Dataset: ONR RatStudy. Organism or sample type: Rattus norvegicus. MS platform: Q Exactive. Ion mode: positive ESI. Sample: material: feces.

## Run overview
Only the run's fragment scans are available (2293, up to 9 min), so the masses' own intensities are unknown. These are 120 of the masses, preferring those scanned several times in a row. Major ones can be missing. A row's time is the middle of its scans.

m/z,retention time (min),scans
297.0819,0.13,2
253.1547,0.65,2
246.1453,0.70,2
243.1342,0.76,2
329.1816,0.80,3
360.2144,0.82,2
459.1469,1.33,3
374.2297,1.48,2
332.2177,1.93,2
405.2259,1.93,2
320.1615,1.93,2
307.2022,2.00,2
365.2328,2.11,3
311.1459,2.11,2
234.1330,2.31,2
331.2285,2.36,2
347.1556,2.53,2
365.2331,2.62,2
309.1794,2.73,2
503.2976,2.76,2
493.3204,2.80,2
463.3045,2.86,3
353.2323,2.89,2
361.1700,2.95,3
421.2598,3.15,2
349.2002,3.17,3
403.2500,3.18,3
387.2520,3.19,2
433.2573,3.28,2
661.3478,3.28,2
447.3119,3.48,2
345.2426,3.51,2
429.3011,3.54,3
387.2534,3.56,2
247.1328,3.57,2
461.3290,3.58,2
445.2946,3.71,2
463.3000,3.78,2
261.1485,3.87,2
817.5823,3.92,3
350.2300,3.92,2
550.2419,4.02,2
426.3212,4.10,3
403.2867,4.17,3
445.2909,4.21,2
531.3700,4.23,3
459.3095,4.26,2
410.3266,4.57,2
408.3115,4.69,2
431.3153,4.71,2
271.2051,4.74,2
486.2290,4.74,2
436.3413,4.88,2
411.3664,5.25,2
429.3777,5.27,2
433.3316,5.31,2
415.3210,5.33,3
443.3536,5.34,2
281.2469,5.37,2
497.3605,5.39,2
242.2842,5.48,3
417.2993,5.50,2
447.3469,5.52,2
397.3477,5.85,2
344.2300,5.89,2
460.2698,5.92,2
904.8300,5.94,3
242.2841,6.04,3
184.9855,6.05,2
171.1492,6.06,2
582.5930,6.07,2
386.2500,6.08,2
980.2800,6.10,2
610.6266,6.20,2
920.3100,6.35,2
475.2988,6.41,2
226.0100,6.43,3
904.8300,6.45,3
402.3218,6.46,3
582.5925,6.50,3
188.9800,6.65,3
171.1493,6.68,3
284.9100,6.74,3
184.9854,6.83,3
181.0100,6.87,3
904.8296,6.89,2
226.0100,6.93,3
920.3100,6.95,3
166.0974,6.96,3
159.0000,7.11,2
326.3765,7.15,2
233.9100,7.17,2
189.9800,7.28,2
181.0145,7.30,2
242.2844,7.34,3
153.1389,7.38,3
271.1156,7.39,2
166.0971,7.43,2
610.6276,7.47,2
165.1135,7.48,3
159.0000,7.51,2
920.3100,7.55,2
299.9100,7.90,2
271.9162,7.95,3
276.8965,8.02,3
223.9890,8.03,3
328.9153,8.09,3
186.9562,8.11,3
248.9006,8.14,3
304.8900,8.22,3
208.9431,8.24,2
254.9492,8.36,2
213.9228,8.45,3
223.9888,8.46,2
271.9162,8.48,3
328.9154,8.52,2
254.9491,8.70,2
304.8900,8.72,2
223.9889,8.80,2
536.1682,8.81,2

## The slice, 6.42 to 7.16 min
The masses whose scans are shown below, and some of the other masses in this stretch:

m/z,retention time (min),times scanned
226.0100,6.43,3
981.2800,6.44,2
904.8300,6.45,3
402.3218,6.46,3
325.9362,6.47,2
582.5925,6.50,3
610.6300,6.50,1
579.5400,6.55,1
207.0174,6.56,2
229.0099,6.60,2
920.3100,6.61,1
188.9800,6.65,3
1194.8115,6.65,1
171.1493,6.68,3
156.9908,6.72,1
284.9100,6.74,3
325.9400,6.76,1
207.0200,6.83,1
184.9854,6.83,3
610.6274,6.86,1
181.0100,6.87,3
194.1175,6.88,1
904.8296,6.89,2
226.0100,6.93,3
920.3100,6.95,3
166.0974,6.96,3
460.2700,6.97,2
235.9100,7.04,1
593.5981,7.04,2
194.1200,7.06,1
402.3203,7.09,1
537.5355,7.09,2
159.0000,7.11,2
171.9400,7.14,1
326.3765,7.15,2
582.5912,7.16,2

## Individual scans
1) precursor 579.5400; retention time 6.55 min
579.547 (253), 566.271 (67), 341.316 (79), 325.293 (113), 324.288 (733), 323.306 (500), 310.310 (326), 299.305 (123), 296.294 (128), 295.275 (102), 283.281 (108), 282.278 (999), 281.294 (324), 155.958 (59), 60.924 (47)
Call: Ion C36H71N2O3+, likely [M+H]+ of C36H70N2O3; structure open.
Possible structures for C36H70N2O3 [M+H]+ (probability): CCCCCCCCCCCCCCCC(=O)NCCN(C(C)=O)C(=O)CCCCCCCCCCCCCCC (in silico) (22%) | none of these (78%)
Fragment ions: m/z 281.294 C18H37N2+ | m/z 282.278 C18H36NO+ | m/z 295.275 C18H35N2O+ | m/z 296.294 C19H38NO+ | m/z 299.305 C18H39N2O+ | m/z 310.310 C20H40NO+ | m/z 323.306 C20H39N2O+ | m/z 324.288 C20H38NO2+ | m/z 341.316 C20H41N2O2+ | m/z 579.547 C36H71N2O3+ (precursor)

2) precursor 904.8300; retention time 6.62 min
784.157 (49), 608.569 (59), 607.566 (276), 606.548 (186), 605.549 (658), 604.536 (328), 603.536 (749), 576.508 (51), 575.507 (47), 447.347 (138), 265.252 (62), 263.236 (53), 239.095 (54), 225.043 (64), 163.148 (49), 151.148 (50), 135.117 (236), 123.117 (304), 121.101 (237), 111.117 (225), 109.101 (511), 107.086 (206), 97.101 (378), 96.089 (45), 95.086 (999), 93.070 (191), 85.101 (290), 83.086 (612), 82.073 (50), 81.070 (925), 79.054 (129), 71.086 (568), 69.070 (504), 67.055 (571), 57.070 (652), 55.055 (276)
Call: Level 3: TG 54:2 | C57H106O6 | [M+NH4]+.
Fragment ions: m/z 55.055 C4H7+ | m/z 57.070 C4H9+ | m/z 67.055 C5H7+ | m/z 69.070 C5H9+ | m/z 71.086 C5H11+ | m/z 79.054 C6H7+ | m/z 81.070 C6H9+ | m/z 83.086 C6H11+ | m/z 85.101 C6H13+ | m/z 93.070 C7H9+ | m/z 95.086 C7H11+ | m/z 97.101 C7H13+ | m/z 107.086 C8H11+ | m/z 109.101 C8H13+ | m/z 111.117 C8H15+ | m/z 123.117 C9H15+ | m/z 135.117 C10H15+ | m/z 151.148 C11H19+ | m/z 163.148 C12H19+ | m/z 263.236 C18H31O+ | m/z 265.252 C18H33O+ | m/z 447.347 C28H47O4+ | m/z 575.507 C37H67O4+ | m/z 603.536 C39H71O4+ | m/z 605.549 C39H73O4+ | m/z 606.548 C38H72NO4+ | m/z 607.566 C39H75O4+

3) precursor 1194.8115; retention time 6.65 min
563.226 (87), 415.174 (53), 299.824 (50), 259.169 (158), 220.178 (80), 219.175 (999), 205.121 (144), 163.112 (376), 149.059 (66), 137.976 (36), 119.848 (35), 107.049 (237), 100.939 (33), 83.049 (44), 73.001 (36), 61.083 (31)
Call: Antioxidant 1010, CC(C)(C)c1cc(CCC(=O)OCC(COC(=O)CCc2cc(C(C)(C)C)c(O)c(C(C)(C)C)c2)(COC(=O)CCc2cc(C(C)(C)C)c(O)c(C(C)(C)C)c2)COC(=O)CCc2cc(C(C)(C)C)c(O)c(C(C)(C)C)c2)cc(C(C)(C)C)c1O; C73H108O12, [M+NH4]+. No standard was run.
Possible structures for C73H108O12 [M+NH4]+ (probability): Antioxidant 1010, CC(C)(C)c1cc(CCC(=O)OCC(COC(=O)CCc2cc(C(C)(C)C)c(O)c(C(C)(C)C)c2)(COC(=O)CCc2cc(C(C)(C)C)c(O)c(C(C)(C)C)c2)COC(=O)CCc2cc(C(C)(C)C)c(O)c(C(C)(C)C)c2)cc(C(C)(C)C)c1O (90%) | none of these (10%)
Fragment ions: m/z 83.049 C5H7O+ | m/z 107.049 C7H7O+ hydroxybenzyl | m/z 149.059 C9H9O2+ | m/z 163.112 C11H15O+ | m/z 205.121 C13H17O2+ | m/z 219.175 C15H23O+ | m/z 259.169 C17H23O2+ | m/z 415.174 C23H27O7+

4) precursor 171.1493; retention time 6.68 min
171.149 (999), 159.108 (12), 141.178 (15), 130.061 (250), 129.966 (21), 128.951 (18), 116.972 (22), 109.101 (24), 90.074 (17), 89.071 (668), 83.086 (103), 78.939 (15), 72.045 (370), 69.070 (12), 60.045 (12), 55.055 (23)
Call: Ion C9H19N2O+, likely [M+H]+ of C9H18N2O; structure open.
Possible structures for C9H18N2O [M+H]+ (probability): 3-Cyclohexyl-1,1-dimethylurea, CN(C)C(=O)NC1CCCCC1 (10%) | none of these (90%)
Fragment ions: m/z 72.045 C3H6NO+ | m/z 83.086 C6H11+ | m/z 89.071 C3H9N2O+ | m/z 171.149 C9H19N2O+ (precursor)

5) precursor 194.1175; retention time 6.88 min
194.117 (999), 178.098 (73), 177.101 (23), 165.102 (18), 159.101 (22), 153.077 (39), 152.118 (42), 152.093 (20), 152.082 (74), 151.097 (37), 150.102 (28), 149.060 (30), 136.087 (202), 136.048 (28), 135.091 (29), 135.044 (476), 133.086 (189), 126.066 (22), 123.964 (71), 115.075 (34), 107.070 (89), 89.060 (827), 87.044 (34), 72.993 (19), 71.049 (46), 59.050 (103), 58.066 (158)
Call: Composition C11H16NO2+; not identified further.
Possible structures for C11H16NO2 [M]+ (probability): (4-carboxyphenyl)methyl-trimethylazanium, C[N+](C)(C)Cc1ccc(C(=O)O)cc1 (41%) | none of these (59%)
Fragment ions: m/z 58.066 C3H8N+ | m/z 59.050 C3H7O+ | m/z 71.049 C4H7O+ | m/z 87.044 C4H7O2+ | m/z 115.075 C6H11O2+ | m/z 135.044 C8H7O2+ | m/z 194.117 C11H16NO2+ (precursor)

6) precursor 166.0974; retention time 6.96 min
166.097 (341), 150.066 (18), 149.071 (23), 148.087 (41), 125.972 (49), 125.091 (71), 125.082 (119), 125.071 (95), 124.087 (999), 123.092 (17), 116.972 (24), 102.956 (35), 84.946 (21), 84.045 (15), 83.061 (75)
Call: Ion C8H12N3O+, likely [M+H]+ of C8H11N3O; structure open.
Possible structures for C8H11N3O [M+H]+ (probability): N-(2,5-dimethylpyrimidin-4-yl)acetamide, CC(=O)Nc1nc(C)ncc1C (in silico) (9%) | CC(=O)Nc1cnc(C)nc1C (in silico) (4%) | CC(=O)Nc1nc(C)cnc1C (in silico) (4%) | none of these (83%)
Fragment ions: m/z 83.061 C4H7N2+ | m/z 124.087 C6H10N3+ | m/z 125.071 C6H9N2O+ | m/z 148.087 C8H10N3+ | m/z 166.097 C8H12N3O+ (precursor)

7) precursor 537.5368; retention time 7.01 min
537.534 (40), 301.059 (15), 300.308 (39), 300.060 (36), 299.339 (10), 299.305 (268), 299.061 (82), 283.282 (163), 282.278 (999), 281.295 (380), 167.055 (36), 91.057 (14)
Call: Likely N-[2-(hexadecanoylamino)ethyl]hexadecanamide, CCCCCCCCCCCCCCCC(=O)NCCNC(=O)CCCCCCCCCCCCCCC or a close isomer (C34H68N2O2, [M+H]+).
Fragment ions: m/z 281.295 C18H37N2+ | m/z 282.278 C18H36NO+ | m/z 299.305 C18H39N2O+ | m/z 537.534 C34H69N2O2+ (precursor)

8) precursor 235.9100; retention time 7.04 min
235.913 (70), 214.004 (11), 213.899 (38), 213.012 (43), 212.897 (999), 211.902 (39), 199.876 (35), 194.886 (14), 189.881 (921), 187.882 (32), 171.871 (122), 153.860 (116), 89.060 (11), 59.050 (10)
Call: Likely inorganic or metal-containing ion.

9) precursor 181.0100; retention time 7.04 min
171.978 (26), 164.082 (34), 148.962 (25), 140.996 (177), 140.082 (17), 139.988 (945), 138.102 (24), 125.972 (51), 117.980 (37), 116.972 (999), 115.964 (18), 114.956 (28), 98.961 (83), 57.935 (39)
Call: Likely inorganic or metal-containing ion. This scan alone may not settle the call.

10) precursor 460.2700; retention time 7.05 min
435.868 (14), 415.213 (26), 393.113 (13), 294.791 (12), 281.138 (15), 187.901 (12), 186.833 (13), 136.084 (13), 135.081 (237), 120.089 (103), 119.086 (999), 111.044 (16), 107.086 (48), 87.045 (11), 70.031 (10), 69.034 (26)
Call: By mass alone: 119.086 C9H11+. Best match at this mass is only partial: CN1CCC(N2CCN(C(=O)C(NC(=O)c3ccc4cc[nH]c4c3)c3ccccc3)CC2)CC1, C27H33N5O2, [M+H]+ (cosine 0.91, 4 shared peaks).

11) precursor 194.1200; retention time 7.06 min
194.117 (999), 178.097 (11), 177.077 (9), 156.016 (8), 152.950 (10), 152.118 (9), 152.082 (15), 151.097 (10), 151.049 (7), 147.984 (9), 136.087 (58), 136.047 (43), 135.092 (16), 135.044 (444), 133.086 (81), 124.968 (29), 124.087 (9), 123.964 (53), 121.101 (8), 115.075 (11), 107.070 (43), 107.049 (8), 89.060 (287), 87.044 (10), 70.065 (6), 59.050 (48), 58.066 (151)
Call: Ion C11H16NO2+, likely [M+H]+ of C11H15NO2; structure open.
Fragment ions: m/z 58.066 C3H8N+ | m/z 59.050 C3H7O+ | m/z 135.044 C8H7O2+ | m/z 194.117 C11H16NO2+ (precursor)

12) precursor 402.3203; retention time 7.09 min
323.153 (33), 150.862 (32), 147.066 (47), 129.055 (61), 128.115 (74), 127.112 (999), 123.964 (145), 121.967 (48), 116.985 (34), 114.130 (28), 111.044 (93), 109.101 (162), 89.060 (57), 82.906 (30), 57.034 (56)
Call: Ion C22H44NO5+, likely [M+NH4]+ of C22H40O5; structure open.
Fragment ions: m/z 57.034 C3H5O+ | m/z 109.101 C8H13+ | m/z 111.044 C6H7O2+ | m/z 127.112 C8H15O+ | m/z 129.055 C6H9O3+ | m/z 147.066 C6H11O4+

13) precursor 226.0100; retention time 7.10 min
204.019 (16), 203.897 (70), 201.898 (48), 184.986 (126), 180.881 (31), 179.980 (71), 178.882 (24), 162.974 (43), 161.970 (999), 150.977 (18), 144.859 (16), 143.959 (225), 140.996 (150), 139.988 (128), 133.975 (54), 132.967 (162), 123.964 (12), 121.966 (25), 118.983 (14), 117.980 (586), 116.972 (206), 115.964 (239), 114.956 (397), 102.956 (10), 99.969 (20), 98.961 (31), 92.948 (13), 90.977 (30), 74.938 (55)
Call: Likely inorganic or metal-containing ion.

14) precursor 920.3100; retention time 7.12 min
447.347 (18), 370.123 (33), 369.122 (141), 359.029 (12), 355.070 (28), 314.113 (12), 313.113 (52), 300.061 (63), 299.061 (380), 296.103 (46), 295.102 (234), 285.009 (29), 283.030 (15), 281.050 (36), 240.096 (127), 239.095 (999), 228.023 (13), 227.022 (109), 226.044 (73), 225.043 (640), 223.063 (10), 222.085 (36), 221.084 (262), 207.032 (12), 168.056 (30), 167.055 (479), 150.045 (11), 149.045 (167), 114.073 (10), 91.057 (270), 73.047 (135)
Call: Likely siloxane background ion.

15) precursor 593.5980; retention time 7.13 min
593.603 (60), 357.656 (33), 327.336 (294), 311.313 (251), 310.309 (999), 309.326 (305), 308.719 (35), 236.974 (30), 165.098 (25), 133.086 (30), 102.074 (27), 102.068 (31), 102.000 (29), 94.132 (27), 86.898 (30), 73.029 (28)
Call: Likely CCCCCCCCCCCCCCCCCC(=O)NCCNC(=O)CCCCCCCCCCCCCCCCC or a close isomer (C38H76N2O2, [M+H]+).
Fragment ions: m/z 309.326 C20H41N2+ | m/z 310.309 C20H40NO+ | m/z 327.336 C20H43N2O+ | m/z 593.603 C38H77N2O2+ (precursor)

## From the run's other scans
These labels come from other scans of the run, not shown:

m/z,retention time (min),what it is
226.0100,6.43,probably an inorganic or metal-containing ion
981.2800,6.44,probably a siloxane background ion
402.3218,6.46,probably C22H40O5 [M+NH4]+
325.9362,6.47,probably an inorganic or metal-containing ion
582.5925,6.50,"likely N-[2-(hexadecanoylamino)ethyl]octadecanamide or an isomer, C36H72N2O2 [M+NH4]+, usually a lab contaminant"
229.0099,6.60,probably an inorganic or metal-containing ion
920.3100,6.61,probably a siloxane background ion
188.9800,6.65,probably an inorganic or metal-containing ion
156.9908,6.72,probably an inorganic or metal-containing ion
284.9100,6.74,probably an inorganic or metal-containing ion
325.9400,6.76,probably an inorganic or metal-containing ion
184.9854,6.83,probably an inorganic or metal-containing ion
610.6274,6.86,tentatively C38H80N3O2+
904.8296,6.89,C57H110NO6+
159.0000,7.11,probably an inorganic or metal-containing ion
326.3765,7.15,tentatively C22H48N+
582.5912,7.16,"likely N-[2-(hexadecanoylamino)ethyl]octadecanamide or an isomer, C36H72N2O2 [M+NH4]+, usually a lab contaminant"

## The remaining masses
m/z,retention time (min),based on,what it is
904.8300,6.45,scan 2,"TG 54:2, C57H106O6 [M+NH4]+"
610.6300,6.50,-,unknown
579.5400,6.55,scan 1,probably C36H70N2O3 [M+H]+
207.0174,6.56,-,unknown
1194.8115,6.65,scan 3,"Antioxidant 1010, C73H108O12 [M+NH4]+, usually a lab contaminant"
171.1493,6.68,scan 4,probably C9H18N2O [M+H]+
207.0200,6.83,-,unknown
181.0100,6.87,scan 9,probably an inorganic or metal-containing ion
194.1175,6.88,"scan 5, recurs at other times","C11H16NO2+ (perhaps background, or a peak's tail)"
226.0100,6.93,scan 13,probably an inorganic or metal-containing ion
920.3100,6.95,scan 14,probably a siloxane background ion
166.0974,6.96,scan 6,probably C8H11N3O [M+H]+
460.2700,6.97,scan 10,unknown
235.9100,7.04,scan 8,probably an inorganic or metal-containing ion
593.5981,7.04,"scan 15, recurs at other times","likely CCCCCCCCCCCCCCCCCC(=O)NCCNC(=O)CCCCCCCCCCCCCCCCC or an isomer, C38H76N2O2 [M+H]+, usually a lab contaminant (perhaps background, or a peak's tail)"
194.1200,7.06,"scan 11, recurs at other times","probably C11H15NO2 [M+H]+ (perhaps background, or a peak's tail)"
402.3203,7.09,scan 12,probably C22H40O5 [M+NH4]+
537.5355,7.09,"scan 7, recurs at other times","likely N-[2-(hexadecanoylamino)ethyl]hexadecanamide or an isomer, C34H68N2O2 [M+H]+, usually a lab contaminant (perhaps background, or a peak's tail)"
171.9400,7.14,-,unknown